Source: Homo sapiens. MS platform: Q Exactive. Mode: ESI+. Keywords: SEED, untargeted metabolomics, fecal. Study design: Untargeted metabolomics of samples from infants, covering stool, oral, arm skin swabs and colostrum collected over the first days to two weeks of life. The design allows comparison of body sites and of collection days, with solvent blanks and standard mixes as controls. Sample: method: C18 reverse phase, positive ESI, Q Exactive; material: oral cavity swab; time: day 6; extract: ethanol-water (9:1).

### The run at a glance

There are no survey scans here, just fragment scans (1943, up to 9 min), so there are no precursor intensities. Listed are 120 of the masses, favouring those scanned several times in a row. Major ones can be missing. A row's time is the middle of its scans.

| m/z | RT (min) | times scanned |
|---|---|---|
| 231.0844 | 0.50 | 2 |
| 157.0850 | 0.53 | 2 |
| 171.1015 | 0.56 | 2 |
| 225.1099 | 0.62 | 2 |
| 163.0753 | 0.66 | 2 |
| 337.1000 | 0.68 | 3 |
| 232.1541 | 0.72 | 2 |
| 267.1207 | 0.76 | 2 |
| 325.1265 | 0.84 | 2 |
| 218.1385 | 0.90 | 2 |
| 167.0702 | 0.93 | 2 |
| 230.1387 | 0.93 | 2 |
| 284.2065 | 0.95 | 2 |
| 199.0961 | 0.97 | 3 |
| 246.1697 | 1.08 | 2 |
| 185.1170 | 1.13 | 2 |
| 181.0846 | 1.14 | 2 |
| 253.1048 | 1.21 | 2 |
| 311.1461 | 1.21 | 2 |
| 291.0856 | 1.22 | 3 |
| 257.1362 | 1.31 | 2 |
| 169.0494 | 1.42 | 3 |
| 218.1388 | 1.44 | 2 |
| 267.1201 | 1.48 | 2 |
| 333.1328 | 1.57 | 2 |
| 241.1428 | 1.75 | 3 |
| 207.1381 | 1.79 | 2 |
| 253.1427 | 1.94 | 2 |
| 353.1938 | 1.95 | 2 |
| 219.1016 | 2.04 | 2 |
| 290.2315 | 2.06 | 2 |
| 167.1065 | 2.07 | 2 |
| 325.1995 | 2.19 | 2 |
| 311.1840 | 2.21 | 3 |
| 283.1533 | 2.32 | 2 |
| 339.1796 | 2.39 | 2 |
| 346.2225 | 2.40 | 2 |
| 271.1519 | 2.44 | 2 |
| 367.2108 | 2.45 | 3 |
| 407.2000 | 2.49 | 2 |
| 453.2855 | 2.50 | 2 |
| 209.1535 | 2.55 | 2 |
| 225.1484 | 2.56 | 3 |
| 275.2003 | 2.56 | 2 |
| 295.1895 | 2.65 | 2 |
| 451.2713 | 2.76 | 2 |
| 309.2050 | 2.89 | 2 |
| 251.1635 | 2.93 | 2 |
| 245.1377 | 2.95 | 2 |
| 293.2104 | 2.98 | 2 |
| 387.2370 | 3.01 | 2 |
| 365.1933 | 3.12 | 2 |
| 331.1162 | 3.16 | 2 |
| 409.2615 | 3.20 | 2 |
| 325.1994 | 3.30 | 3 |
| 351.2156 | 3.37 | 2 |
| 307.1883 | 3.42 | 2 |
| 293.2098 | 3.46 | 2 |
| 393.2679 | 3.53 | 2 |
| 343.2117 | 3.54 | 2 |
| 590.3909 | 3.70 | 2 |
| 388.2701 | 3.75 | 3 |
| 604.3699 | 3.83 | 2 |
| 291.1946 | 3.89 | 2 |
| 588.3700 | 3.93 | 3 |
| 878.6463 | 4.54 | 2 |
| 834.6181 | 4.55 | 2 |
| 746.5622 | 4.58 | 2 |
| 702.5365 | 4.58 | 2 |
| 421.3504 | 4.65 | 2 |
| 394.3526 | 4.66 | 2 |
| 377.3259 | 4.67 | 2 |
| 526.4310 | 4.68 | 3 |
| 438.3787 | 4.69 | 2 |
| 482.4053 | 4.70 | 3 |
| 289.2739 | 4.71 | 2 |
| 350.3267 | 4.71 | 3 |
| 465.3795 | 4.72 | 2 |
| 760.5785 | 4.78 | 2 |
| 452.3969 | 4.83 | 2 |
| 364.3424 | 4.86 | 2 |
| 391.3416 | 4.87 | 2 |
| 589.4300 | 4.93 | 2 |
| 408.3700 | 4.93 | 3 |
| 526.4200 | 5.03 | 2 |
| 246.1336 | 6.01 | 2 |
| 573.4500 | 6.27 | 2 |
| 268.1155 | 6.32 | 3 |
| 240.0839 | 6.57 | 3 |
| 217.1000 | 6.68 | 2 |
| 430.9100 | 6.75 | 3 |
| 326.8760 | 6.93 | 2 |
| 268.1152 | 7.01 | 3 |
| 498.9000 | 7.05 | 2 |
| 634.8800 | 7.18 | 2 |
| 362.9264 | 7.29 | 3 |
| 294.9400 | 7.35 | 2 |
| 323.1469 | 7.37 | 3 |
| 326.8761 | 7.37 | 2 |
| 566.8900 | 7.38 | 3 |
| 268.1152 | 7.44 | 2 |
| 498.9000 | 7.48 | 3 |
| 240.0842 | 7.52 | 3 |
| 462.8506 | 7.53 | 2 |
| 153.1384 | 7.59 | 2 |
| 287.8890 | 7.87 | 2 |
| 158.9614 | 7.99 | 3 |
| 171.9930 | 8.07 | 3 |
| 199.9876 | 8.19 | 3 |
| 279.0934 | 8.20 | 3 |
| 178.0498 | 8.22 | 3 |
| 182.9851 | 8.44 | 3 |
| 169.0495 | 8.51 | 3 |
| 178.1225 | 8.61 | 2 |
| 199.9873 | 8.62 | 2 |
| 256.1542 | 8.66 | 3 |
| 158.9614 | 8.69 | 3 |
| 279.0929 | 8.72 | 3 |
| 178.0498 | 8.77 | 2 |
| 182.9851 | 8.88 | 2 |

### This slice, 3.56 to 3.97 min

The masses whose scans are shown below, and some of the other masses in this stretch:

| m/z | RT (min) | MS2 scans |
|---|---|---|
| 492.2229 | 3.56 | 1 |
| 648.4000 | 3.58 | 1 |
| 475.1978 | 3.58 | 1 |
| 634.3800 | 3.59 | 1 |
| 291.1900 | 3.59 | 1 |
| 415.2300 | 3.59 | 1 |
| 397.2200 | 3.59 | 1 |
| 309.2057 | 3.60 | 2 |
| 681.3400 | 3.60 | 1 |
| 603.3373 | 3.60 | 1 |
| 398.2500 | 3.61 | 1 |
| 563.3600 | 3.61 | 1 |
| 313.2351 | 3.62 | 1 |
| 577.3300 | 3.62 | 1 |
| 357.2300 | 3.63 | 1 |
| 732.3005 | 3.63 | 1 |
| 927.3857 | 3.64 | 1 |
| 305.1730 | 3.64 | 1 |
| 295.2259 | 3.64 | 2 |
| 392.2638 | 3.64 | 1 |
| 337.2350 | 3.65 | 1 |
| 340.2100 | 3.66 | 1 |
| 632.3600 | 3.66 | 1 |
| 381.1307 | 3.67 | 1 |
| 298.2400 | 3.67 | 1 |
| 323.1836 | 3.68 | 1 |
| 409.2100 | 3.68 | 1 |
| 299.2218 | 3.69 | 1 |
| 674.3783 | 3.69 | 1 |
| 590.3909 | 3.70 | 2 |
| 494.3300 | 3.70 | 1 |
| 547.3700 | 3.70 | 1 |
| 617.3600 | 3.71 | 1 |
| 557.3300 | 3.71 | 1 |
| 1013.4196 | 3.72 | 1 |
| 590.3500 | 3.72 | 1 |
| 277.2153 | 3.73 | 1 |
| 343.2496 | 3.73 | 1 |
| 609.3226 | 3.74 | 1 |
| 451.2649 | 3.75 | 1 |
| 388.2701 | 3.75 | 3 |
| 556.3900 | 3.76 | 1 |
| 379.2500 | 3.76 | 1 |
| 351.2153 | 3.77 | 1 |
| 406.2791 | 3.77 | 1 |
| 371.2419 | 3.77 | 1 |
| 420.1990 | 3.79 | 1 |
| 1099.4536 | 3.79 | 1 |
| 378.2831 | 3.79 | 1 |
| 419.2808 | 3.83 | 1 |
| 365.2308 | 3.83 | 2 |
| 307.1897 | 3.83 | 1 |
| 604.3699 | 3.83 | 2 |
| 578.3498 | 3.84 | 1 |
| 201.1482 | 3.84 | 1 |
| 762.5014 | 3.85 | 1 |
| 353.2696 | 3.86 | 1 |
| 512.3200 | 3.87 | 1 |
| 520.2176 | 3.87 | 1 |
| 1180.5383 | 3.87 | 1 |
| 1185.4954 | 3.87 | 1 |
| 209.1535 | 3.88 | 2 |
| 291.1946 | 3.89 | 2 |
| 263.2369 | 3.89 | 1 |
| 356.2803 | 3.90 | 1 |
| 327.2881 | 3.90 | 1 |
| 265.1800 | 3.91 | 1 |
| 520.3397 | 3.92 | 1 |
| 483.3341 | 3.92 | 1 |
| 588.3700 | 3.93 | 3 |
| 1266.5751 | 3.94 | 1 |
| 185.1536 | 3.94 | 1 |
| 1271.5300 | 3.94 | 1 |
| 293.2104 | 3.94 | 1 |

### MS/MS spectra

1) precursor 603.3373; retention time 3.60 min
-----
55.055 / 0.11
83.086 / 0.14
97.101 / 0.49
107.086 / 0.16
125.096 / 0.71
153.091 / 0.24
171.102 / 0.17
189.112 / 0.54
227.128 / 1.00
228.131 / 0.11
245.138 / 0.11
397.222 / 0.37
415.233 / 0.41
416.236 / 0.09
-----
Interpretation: Ion formula probably C30H51O12+.
Peak assignments: 55.055 = C4H7+; 83.086 = C6H11+; 97.101 = C7H13+; 107.086 = C8H11+; 153.091 = C9H13O2+; 171.102 = C9H15O3+; 189.112 = C9H17O4+; 227.128 = C12H19O4+; 245.138 = C12H21O5+; 397.222 = C21H33O7+; 415.233 = C21H35O8+

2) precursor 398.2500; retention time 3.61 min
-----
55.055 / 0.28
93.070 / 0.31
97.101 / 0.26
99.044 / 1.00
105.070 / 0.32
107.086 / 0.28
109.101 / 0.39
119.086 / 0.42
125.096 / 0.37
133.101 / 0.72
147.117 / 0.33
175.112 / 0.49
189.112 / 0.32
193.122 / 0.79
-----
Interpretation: Ion formula probably C19H37NNaO6+. This ion alone may not settle the call.
Peak assignments: 55.055 = C4H7+; 93.070 = C7H9+; 97.101 = C7H13+; 99.044 = C5H7O2+; 105.070 = C8H9+; 107.086 = C8H11+; 109.101 = C8H13+; 119.086 = C9H11+; 133.101 = C10H13+; 147.117 = C11H15+; 175.112 = C12H15O+; 189.112 = C9H17O4+; 193.122 = C12H17O2+

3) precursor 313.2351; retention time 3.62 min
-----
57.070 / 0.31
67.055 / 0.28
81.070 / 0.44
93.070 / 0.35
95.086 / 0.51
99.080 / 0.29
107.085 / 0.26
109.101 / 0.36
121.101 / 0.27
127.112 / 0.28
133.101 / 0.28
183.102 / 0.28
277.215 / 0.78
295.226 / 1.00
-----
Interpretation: Ion C18H33O4+, likely [M+H]+ of C18H32O4; structure open.
Peak assignments: 57.070 = C4H9+; 67.055 = C5H7+; 81.070 = C6H9+; 93.070 = C7H9+; 95.086 = C7H11+; 99.080 = C6H11O+; 107.085 = C8H11+; 109.101 = C8H13+; 127.112 = C8H15O+; 133.101 = C10H13+; 183.102 = C10H15O3+; 277.215 = C18H29O2+ loss of 2 H2O; 295.226 = C18H31O3+ loss of H2O

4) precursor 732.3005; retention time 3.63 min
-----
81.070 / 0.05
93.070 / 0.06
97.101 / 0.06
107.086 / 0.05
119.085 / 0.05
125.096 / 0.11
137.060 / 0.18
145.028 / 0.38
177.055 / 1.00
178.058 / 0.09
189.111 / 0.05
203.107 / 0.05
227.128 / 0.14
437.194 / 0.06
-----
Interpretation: Tentatively COc1cc(C=CC(=O)OCC(Cc2ccc(O)c(OC)c2)C(COC(=O)C=Cc2ccc(O)c(OC)c2)Cc2ccc(O)c(OC)c2)ccc1O (C40H42O12, [M+NH4]+). Class: Dibenzylbutane lignans.
Peak assignments: 81.070 = C6H9+; 93.070 = C7H9+; 97.101 = C7H13+; 107.086 = C8H11+; 119.085 = C9H11+; 137.060 = C8H9O2+; 145.028 = C9H5O2+; 177.055 = C10H9O3+; 189.111 = C9H17O4+; 203.107 = C13H15O2+; 227.128 = C12H19O4+; 437.194 = C26H29O6+
Structure candidates for C40H42O12 [M+NH4]+, most likely first: 0.57 COc1cc(C=CC(=O)OCC(Cc2ccc(O)c(OC)c2)C(COC(=O)C=Cc2ccc(O)c(OC)c2)Cc2ccc(O)c(OC)c2)ccc1O; 0.07 COc1ccc(C=CC(=O)OCC(Cc2ccc(O)c(OC)c2)C(COC(=O)C=Cc2ccc(O)c(OC)c2)Cc2ccc(O)c(OC)c2)cc1O; 0.36 none of these

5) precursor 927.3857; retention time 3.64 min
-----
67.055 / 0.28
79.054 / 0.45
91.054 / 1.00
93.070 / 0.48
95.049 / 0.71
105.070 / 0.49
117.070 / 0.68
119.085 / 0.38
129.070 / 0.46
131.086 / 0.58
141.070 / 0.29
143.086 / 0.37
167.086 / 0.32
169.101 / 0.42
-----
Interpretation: Low-mass fragments fit 169.101 C13H13+, 143.086 C11H11+, 141.070 C11H9+, 131.086 C10H11+, 129.070 C10H9+, 119.085 C9H11+, 117.070 C9H9+, 105.070 C8H9+, 93.070 C7H9+, 91.054 C7H7+, 79.054 C6H7+, 67.055 C5H7+. Possible markers: 91.054 (benzyl or tropylium).

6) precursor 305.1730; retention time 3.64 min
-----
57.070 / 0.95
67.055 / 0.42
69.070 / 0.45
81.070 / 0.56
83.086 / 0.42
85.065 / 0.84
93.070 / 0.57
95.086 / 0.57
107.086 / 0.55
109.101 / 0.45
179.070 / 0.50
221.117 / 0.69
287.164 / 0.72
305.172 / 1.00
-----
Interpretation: Losses from the precursor: H2O to 287.164. Formula candidates: C18H25O4+ 0.85. If C18H25O4+: peaks explained: 287.164 C18H23O3+, 221.117 C13H17O3+, 179.070 C10H11O3+, 109.101 C8H13+, 107.086 C8H11+, 95.086 C7H11+, 93.070 C7H9+, 85.065 C5H9O+, 83.086 C6H11+, 81.070 C6H9+, 69.070 C5H9+, 67.055 C5H7+, 57.070 C4H9+.

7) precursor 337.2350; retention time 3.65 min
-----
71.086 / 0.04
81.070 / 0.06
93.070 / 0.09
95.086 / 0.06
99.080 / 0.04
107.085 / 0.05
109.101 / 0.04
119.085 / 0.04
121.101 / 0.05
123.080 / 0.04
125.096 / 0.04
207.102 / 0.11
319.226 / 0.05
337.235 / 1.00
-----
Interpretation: Ion formula probably C18H34NaO4+.
Peak assignments: 71.086 = C5H11+; 81.070 = C6H9+; 93.070 = C7H9+; 95.086 = C7H11+; 99.080 = C6H11O+; 107.085 = C8H11+; 109.101 = C8H13+; 119.085 = C9H11+; 319.226 = C18H32NaO3+ loss of H2O; 337.235 = precursor

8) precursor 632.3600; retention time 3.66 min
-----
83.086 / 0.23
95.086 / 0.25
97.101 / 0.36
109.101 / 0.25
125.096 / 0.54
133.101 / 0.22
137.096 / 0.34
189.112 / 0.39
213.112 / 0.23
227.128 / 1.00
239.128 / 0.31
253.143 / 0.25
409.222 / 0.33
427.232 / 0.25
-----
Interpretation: Low-mass fragments fit 133.101 C10H13+, 109.101 C8H13+, 97.101 C7H13+, 95.086 C7H11+, 83.086 C6H11+.

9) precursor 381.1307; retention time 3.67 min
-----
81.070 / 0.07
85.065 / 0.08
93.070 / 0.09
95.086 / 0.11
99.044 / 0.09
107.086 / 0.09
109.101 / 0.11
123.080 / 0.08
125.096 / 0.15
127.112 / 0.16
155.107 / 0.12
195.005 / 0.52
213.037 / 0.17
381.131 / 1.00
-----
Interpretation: Ion C20H22NaO6+, likely [M+Na]+ of C20H22O6; structure open.
Peak assignments: 81.070 = C6H9+; 85.065 = C5H9O+; 93.070 = C7H9+; 95.086 = C7H11+; 99.044 = C5H7O2+; 107.086 = C8H11+; 109.101 = C8H13+; 127.112 = C8H15O+; 155.107 = C9H15O2+; 213.037 = C7H10NaO6+; 381.131 = precursor
Structure candidates for C20H22O6 [M+Na]+, most likely first: 0.26 Triethylene glycol dibenzoate, O=C(OCCOCCOCCOC(=O)c1ccccc1)c1ccccc1; 0.03 O=Cc1ccccc1OCCOCCOCCOc1ccccc1C=O; 0.71 none of these

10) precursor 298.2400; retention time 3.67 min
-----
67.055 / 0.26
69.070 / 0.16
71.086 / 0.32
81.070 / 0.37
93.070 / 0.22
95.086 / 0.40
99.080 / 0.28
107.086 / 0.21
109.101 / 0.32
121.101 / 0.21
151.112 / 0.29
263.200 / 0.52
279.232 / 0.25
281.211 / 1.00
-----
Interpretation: Low-mass fragments fit 95.086 C7H11+, 93.070 C7H9+, 81.070 C6H9+, 71.086 C5H11+, 69.070 C5H9+, 67.055 C5H7+.

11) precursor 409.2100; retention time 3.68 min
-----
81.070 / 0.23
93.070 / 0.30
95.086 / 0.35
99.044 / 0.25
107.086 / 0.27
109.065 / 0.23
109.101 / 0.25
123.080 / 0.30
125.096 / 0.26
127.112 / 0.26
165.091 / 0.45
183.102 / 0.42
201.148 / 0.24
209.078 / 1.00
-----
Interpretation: Low-mass fragments fit 109.101 C8H13+, 107.086 C8H11+, 95.086 C7H11+, 93.070 C7H9+, 81.070 C6H9+.

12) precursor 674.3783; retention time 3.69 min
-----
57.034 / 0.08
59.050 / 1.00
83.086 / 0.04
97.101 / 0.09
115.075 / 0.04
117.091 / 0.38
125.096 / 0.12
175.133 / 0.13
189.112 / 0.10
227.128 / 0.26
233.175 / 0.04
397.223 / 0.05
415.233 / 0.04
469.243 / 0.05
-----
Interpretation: Low-mass fragments fit 97.101 C7H13+, 59.050 C3H7O+, 57.034 C3H5O+.

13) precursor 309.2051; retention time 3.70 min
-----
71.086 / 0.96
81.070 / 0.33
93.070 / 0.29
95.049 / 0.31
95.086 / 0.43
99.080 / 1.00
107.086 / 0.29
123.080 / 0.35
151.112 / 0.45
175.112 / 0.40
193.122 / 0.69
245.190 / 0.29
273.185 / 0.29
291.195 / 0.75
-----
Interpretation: A weak lead: FA 18:4;O2, C18H28O4, [M+H]+.
Peak assignments: 71.086 = C5H11+; 81.070 = C6H9+; 93.070 = C7H9+; 95.049 = C6H7O+; 95.086 = C7H11+; 99.080 = C6H11O+; 107.086 = C8H11+; 151.112 = C10H15O+; 175.112 = C12H15O+; 193.122 = C12H17O2+; 245.190 = C17H25O+ loss of CH2O2 + H2O; 273.185 = C18H25O2+ loss of 2 H2O; 291.195 = C18H27O3+ loss of H2O

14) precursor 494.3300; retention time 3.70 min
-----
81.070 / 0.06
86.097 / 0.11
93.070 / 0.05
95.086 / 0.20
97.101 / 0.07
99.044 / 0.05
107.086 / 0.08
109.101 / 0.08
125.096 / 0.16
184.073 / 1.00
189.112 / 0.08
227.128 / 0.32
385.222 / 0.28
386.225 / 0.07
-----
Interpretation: Low-mass fragments fit 109.101 C8H13+, 107.086 C8H11+, 97.101 C7H13+, 95.086 C7H11+, 93.070 C7H9+, 86.097 C5H12N+, 81.070 C6H9+.

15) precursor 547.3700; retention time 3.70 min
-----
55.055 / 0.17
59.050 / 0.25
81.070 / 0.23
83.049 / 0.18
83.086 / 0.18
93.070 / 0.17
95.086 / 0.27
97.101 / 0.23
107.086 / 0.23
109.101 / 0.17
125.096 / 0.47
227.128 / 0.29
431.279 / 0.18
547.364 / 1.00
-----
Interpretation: Low-mass fragments fit 109.101 C8H13+, 107.086 C8H11+, 97.101 C7H13+, 95.086 C7H11+, 93.070 C7H9+, 83.086 C6H11+, 81.070 C6H9+, 59.050 C3H7O+, 55.055 C4H7+.

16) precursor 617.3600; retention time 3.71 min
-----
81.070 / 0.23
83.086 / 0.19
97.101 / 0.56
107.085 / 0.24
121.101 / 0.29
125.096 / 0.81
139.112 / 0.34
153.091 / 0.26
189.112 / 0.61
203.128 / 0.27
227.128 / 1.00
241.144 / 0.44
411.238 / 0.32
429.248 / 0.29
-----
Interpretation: Low-mass fragments fit 107.085 C8H11+, 97.101 C7H13+, 83.086 C6H11+, 81.070 C6H9+.

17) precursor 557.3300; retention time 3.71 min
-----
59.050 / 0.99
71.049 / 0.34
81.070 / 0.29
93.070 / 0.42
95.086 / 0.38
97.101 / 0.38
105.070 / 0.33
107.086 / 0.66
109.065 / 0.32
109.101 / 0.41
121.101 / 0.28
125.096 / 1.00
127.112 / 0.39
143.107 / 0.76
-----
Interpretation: Ion formula probably C29H49O10+. This ion alone may not settle the call.
Peak assignments: 59.050 = C3H7O+; 71.049 = C4H7O+; 81.070 = C6H9+; 93.070 = C7H9+; 95.086 = C7H11+; 97.101 = C7H13+; 105.070 = C8H9+; 107.086 = C8H11+; 109.065 = C7H9O+; 109.101 = C8H13+; 127.112 = C8H15O+; 143.107 = C8H15O2+

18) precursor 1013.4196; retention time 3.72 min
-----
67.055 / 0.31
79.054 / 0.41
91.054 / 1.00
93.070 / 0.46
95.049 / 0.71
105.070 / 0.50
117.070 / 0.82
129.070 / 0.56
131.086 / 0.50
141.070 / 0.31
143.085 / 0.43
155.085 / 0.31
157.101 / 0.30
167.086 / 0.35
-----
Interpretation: Low-mass fragments fit 157.101 C12H13+, 155.085 C12H11+, 143.085 C11H11+, 141.070 C11H9+, 131.086 C10H11+, 129.070 C10H9+, 117.070 C9H9+, 105.070 C8H9+, 93.070 C7H9+, 91.054 C7H7+, 79.054 C6H7+, 67.055 C5H7+. Possible markers: 91.054 (benzyl or tropylium).

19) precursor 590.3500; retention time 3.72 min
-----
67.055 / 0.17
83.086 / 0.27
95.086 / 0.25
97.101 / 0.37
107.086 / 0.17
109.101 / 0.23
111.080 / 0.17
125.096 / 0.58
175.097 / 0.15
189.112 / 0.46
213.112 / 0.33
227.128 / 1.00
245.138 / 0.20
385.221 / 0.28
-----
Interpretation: Low-mass fragments fit 109.101 C8H13+, 107.086 C8H11+, 97.101 C7H13+, 95.086 C7H11+, 83.086 C6H11+, 67.055 C5H7+.

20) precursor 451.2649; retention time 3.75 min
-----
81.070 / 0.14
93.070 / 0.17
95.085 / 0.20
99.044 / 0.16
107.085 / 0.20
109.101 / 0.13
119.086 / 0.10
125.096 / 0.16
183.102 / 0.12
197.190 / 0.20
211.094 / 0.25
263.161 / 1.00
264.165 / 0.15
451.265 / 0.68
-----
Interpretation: Low-mass fragments fit 119.086 C9H11+, 109.101 C8H13+, 107.085 C8H11+, 95.085 C7H11+, 93.070 C7H9+, 81.070 C6H9+.

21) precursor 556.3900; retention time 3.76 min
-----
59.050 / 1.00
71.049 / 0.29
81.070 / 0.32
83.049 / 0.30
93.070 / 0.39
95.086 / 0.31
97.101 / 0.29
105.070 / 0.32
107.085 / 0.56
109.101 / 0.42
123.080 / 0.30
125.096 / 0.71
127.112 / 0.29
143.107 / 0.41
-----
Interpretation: Low-mass fragments fit 109.101 C8H13+, 107.085 C8H11+, 105.070 C8H9+, 97.101 C7H13+, 95.086 C7H11+, 93.070 C7H9+, 81.070 C6H9+, 71.049 C4H7O+, 59.050 C3H7O+.

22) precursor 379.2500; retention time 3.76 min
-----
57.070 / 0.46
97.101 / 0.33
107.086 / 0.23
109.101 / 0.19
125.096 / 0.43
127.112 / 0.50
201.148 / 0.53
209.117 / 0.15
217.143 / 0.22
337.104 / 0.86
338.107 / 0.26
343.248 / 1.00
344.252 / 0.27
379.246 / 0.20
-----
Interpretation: Ion C22H35O5+, likely [M+H]+ of C22H34O5; structure open.
Peak assignments: 57.070 = C4H9+; 97.101 = C7H13+; 107.086 = C8H11+; 109.101 = C8H13+; 127.112 = C8H15O+; 201.148 = C11H21O3+; 209.117 = C12H17O3+; 217.143 = C11H21O4+; 379.246 = precursor

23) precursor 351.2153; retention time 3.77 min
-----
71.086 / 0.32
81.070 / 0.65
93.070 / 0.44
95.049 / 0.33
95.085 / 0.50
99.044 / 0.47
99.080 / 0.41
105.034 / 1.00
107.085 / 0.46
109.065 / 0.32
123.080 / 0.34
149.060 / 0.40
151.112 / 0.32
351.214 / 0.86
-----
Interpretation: Ion C20H31O5+, likely [M+H]+ of C20H30O5; structure open.
Peak assignments: 71.086 = C5H11+; 81.070 = C6H9+; 93.070 = C7H9+; 95.049 = C6H7O+; 95.085 = C7H11+; 99.044 = C5H7O2+; 99.080 = C6H11O+; 105.034 = C7H5O+; 107.085 = C8H11+; 109.065 = C7H9O+; 149.060 = C9H9O2+; 151.112 = C10H15O+; 351.214 = precursor

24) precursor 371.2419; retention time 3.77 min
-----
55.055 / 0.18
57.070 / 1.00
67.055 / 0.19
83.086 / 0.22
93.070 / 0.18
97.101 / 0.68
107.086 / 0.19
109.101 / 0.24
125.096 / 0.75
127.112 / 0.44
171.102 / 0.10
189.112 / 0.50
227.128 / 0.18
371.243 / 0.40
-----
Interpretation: Ion formula probably C20H35O6+.
Peak assignments: 55.055 = C4H7+; 57.070 = C4H9+; 67.055 = C5H7+; 83.086 = C6H11+; 93.070 = C7H9+; 97.101 = C7H13+; 107.086 = C8H11+; 109.101 = C8H13+; 127.112 = C8H15O+; 171.102 = C9H15O3+; 189.112 = C9H17O4+; 227.128 = C12H19O4+; 371.243 = precursor

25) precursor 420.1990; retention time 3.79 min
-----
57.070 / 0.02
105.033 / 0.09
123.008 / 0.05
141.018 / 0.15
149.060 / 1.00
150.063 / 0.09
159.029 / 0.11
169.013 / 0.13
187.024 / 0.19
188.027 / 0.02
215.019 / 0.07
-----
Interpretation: [M+NH4]+ of C22H26O7, probably 2-[2-[2-(2-benzoyloxyethoxy)ethoxy]ethoxy]ethyl benzoate, O=C(OCCOCCOCCOCCOC(=O)c1ccccc1)c1ccccc1. Class: Benzene and substituted derivatives.
Peak assignments: 105.033 = C7H5O+ benzoyl; 141.018 = C6H5O4+; 149.060 = C9H9O2+; 159.029 = C6H7O5+; 169.013 = C7H5O5+; 187.024 = C7H7O6+; 215.019 = C8H7O7+
Structure candidates for C22H26O7 [M+NH4]+, most likely first: 0.74 2-[2-[2-(2-benzoyloxyethoxy)ethoxy]ethoxy]ethyl benzoate, O=C(OCCOCCOCCOCCOC(=O)c1ccccc1)c1ccccc1; 0.26 none of these

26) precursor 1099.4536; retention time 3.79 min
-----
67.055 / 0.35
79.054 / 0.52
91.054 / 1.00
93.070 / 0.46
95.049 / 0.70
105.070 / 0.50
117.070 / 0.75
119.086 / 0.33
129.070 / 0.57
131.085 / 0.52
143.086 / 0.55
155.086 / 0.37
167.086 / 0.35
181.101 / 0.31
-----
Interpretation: Low-mass fragments fit 155.086 C12H11+, 143.086 C11H11+, 131.085 C10H11+, 129.070 C10H9+, 119.086 C9H11+, 117.070 C9H9+, 105.070 C8H9+, 93.070 C7H9+, 91.054 C7H7+, 79.054 C6H7+, 67.055 C5H7+. Possible markers: 91.054 (benzyl or tropylium).

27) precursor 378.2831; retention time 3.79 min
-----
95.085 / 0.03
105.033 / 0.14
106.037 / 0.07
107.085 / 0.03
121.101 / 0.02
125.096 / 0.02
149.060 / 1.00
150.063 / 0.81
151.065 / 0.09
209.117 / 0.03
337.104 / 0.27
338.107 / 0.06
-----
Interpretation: Ion formula probably C19H40NO6+.
Peak assignments: 105.033 = C7H5O+; 149.060 = C9H9O2+

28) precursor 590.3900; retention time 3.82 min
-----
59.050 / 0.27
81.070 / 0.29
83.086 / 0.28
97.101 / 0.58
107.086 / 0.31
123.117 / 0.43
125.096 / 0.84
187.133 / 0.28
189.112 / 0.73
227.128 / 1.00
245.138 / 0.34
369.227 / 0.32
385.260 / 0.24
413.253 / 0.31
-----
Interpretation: Ion formula probably C30H56NO10+. This ion alone may not settle the call.
Peak assignments: 59.050 = C3H7O+; 81.070 = C6H9+; 83.086 = C6H11+; 97.101 = C7H13+; 107.086 = C8H11+; 123.117 = C9H15+; 187.133 = C10H19O3+; 189.112 = C9H17O4+; 227.128 = C12H19O4+; 245.138 = C12H21O5+; 369.227 = C20H33O6+; 385.260 = C21H37O6+; 413.253 = C22H37O7+

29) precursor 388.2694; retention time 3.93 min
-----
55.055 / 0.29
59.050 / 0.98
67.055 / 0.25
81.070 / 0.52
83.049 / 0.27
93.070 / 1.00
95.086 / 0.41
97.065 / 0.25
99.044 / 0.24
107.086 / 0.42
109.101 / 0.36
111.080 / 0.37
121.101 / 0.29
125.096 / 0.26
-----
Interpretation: Ion C20H38NO6+, likely [M+NH4]+ of C20H34O6; structure open.
Peak assignments: 55.055 = C4H7+; 59.050 = C3H7O+; 67.055 = C5H7+; 81.070 = C6H9+; 83.049 = C5H7O+; 93.070 = C7H9+; 95.086 = C7H11+; 97.065 = C6H9O+; 99.044 = C5H7O2+; 107.086 = C8H11+; 109.101 = C8H13+; 111.080 = C7H11O+

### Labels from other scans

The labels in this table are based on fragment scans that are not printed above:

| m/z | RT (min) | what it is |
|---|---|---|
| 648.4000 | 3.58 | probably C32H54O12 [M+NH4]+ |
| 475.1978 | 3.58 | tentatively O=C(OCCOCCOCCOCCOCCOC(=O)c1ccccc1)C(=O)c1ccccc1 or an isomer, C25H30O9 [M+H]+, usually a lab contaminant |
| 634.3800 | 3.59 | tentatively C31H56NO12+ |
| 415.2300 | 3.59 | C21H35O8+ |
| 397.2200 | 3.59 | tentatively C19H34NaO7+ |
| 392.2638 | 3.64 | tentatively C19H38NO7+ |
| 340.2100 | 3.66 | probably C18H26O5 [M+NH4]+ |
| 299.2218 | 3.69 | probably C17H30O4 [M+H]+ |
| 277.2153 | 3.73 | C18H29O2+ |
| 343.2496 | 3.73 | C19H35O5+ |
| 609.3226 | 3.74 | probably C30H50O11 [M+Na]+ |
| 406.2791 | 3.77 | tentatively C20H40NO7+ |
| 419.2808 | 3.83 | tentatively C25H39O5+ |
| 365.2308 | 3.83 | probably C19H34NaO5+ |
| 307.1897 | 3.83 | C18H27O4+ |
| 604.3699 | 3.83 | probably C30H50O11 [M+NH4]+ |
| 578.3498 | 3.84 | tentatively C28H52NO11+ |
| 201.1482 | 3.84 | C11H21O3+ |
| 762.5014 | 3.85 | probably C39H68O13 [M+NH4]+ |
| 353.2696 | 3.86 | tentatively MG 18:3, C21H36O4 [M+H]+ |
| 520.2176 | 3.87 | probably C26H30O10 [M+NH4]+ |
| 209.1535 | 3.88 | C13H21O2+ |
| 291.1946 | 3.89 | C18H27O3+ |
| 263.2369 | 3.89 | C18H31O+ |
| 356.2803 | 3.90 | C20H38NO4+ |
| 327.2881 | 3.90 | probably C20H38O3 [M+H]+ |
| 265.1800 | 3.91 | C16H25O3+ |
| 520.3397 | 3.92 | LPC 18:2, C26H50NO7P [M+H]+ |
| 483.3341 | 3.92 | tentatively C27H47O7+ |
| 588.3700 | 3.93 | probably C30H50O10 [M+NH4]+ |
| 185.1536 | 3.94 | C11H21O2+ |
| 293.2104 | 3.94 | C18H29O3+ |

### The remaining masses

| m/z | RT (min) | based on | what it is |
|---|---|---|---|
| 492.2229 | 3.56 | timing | probably [M+NH4]+ of the molecule that gives 475.1978 (C25H30O9), usually a lab contaminant |
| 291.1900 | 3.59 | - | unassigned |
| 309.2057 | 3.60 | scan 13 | tentatively FA 18:4;O2, C18H28O4 [M+H]+ |
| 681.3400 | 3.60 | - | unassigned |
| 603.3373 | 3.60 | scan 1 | tentatively C30H51O12+ |
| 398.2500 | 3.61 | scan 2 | tentatively C19H37NNaO6+ |
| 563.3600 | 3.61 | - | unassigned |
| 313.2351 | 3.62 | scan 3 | probably C18H32O4 [M+H]+ |
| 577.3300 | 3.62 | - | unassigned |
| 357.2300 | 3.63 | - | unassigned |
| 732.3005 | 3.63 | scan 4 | tentatively COc1cc(C=CC(=O)OCC(Cc2ccc(O)c(OC)c2)C(COC(=O)C=Cc2ccc(O)c(OC)c2)Cc2ccc(O)c(OC)c2)ccc1O, C40H42O12 [M+NH4]+ |
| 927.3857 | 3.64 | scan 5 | unassigned |
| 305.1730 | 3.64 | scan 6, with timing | probably [M+H-H2O]+ of the molecule that gives 340.2100 (C18H26O5) |
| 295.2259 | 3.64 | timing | probably [M+H-H2O]+ of the molecule that gives 313.2351 (C18H32O4) |
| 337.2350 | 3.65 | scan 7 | tentatively C18H34NaO4+ |
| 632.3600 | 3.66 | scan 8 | unassigned |
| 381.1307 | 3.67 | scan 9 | probably C20H22O6 [M+Na]+ |
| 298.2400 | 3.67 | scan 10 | unassigned |
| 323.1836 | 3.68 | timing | probably [M+H]+ of the molecule that gives 340.2100 (C18H26O5) |
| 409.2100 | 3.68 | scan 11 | unassigned |
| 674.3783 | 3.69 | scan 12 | unassigned |
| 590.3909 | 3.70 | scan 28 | tentatively C30H56NO10+ |
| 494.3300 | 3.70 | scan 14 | unassigned |
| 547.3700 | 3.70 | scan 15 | unassigned |
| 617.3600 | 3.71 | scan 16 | unassigned |
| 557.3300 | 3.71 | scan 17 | tentatively C29H49O10+ |
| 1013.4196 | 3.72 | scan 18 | unassigned |
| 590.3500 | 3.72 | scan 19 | unassigned |
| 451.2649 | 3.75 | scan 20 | unassigned |
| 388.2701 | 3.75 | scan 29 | probably C20H34O6 [M+NH4]+ |
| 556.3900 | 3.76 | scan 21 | unassigned |
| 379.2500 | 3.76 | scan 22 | probably C22H34O5 [M+H]+ |
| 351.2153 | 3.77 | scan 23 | probably C20H30O5 [M+H]+ |
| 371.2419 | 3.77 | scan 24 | tentatively C20H35O6+ |
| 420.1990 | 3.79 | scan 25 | likely 2-[2-[2-(2-benzoyloxyethoxy)ethoxy]ethoxy]ethyl benzoate, C22H26O7 [M+NH4]+, usually a lab contaminant |
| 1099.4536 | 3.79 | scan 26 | unassigned |
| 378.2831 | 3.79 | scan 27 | tentatively C19H40NO6+ |
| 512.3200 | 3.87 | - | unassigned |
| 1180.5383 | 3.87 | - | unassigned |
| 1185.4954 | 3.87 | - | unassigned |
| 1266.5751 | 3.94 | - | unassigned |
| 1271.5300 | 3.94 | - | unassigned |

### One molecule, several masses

- At 3.58 min, 2 masses probably come from one molecule, tentatively O=C(OCCOCCOCCOCCOCCOC(=O)c1ccccc1)C(=O)c1ccccc1 or an isomer (C25H30O9), usually a lab contaminant: 475.1978 [M+H]+ and 492.2229 [M+NH4]+.
- At 3.62 min, 2 masses probably come from one molecule, C18H32O4: 313.2351 [M+H]+ and 295.2259 [M+H-H2O]+.
- At 3.66 min, 3 masses probably come from one molecule, C18H26O5: 340.2100 [M+NH4]+, 323.1836 [M+H]+ and 305.1730 [M+H-H2O]+.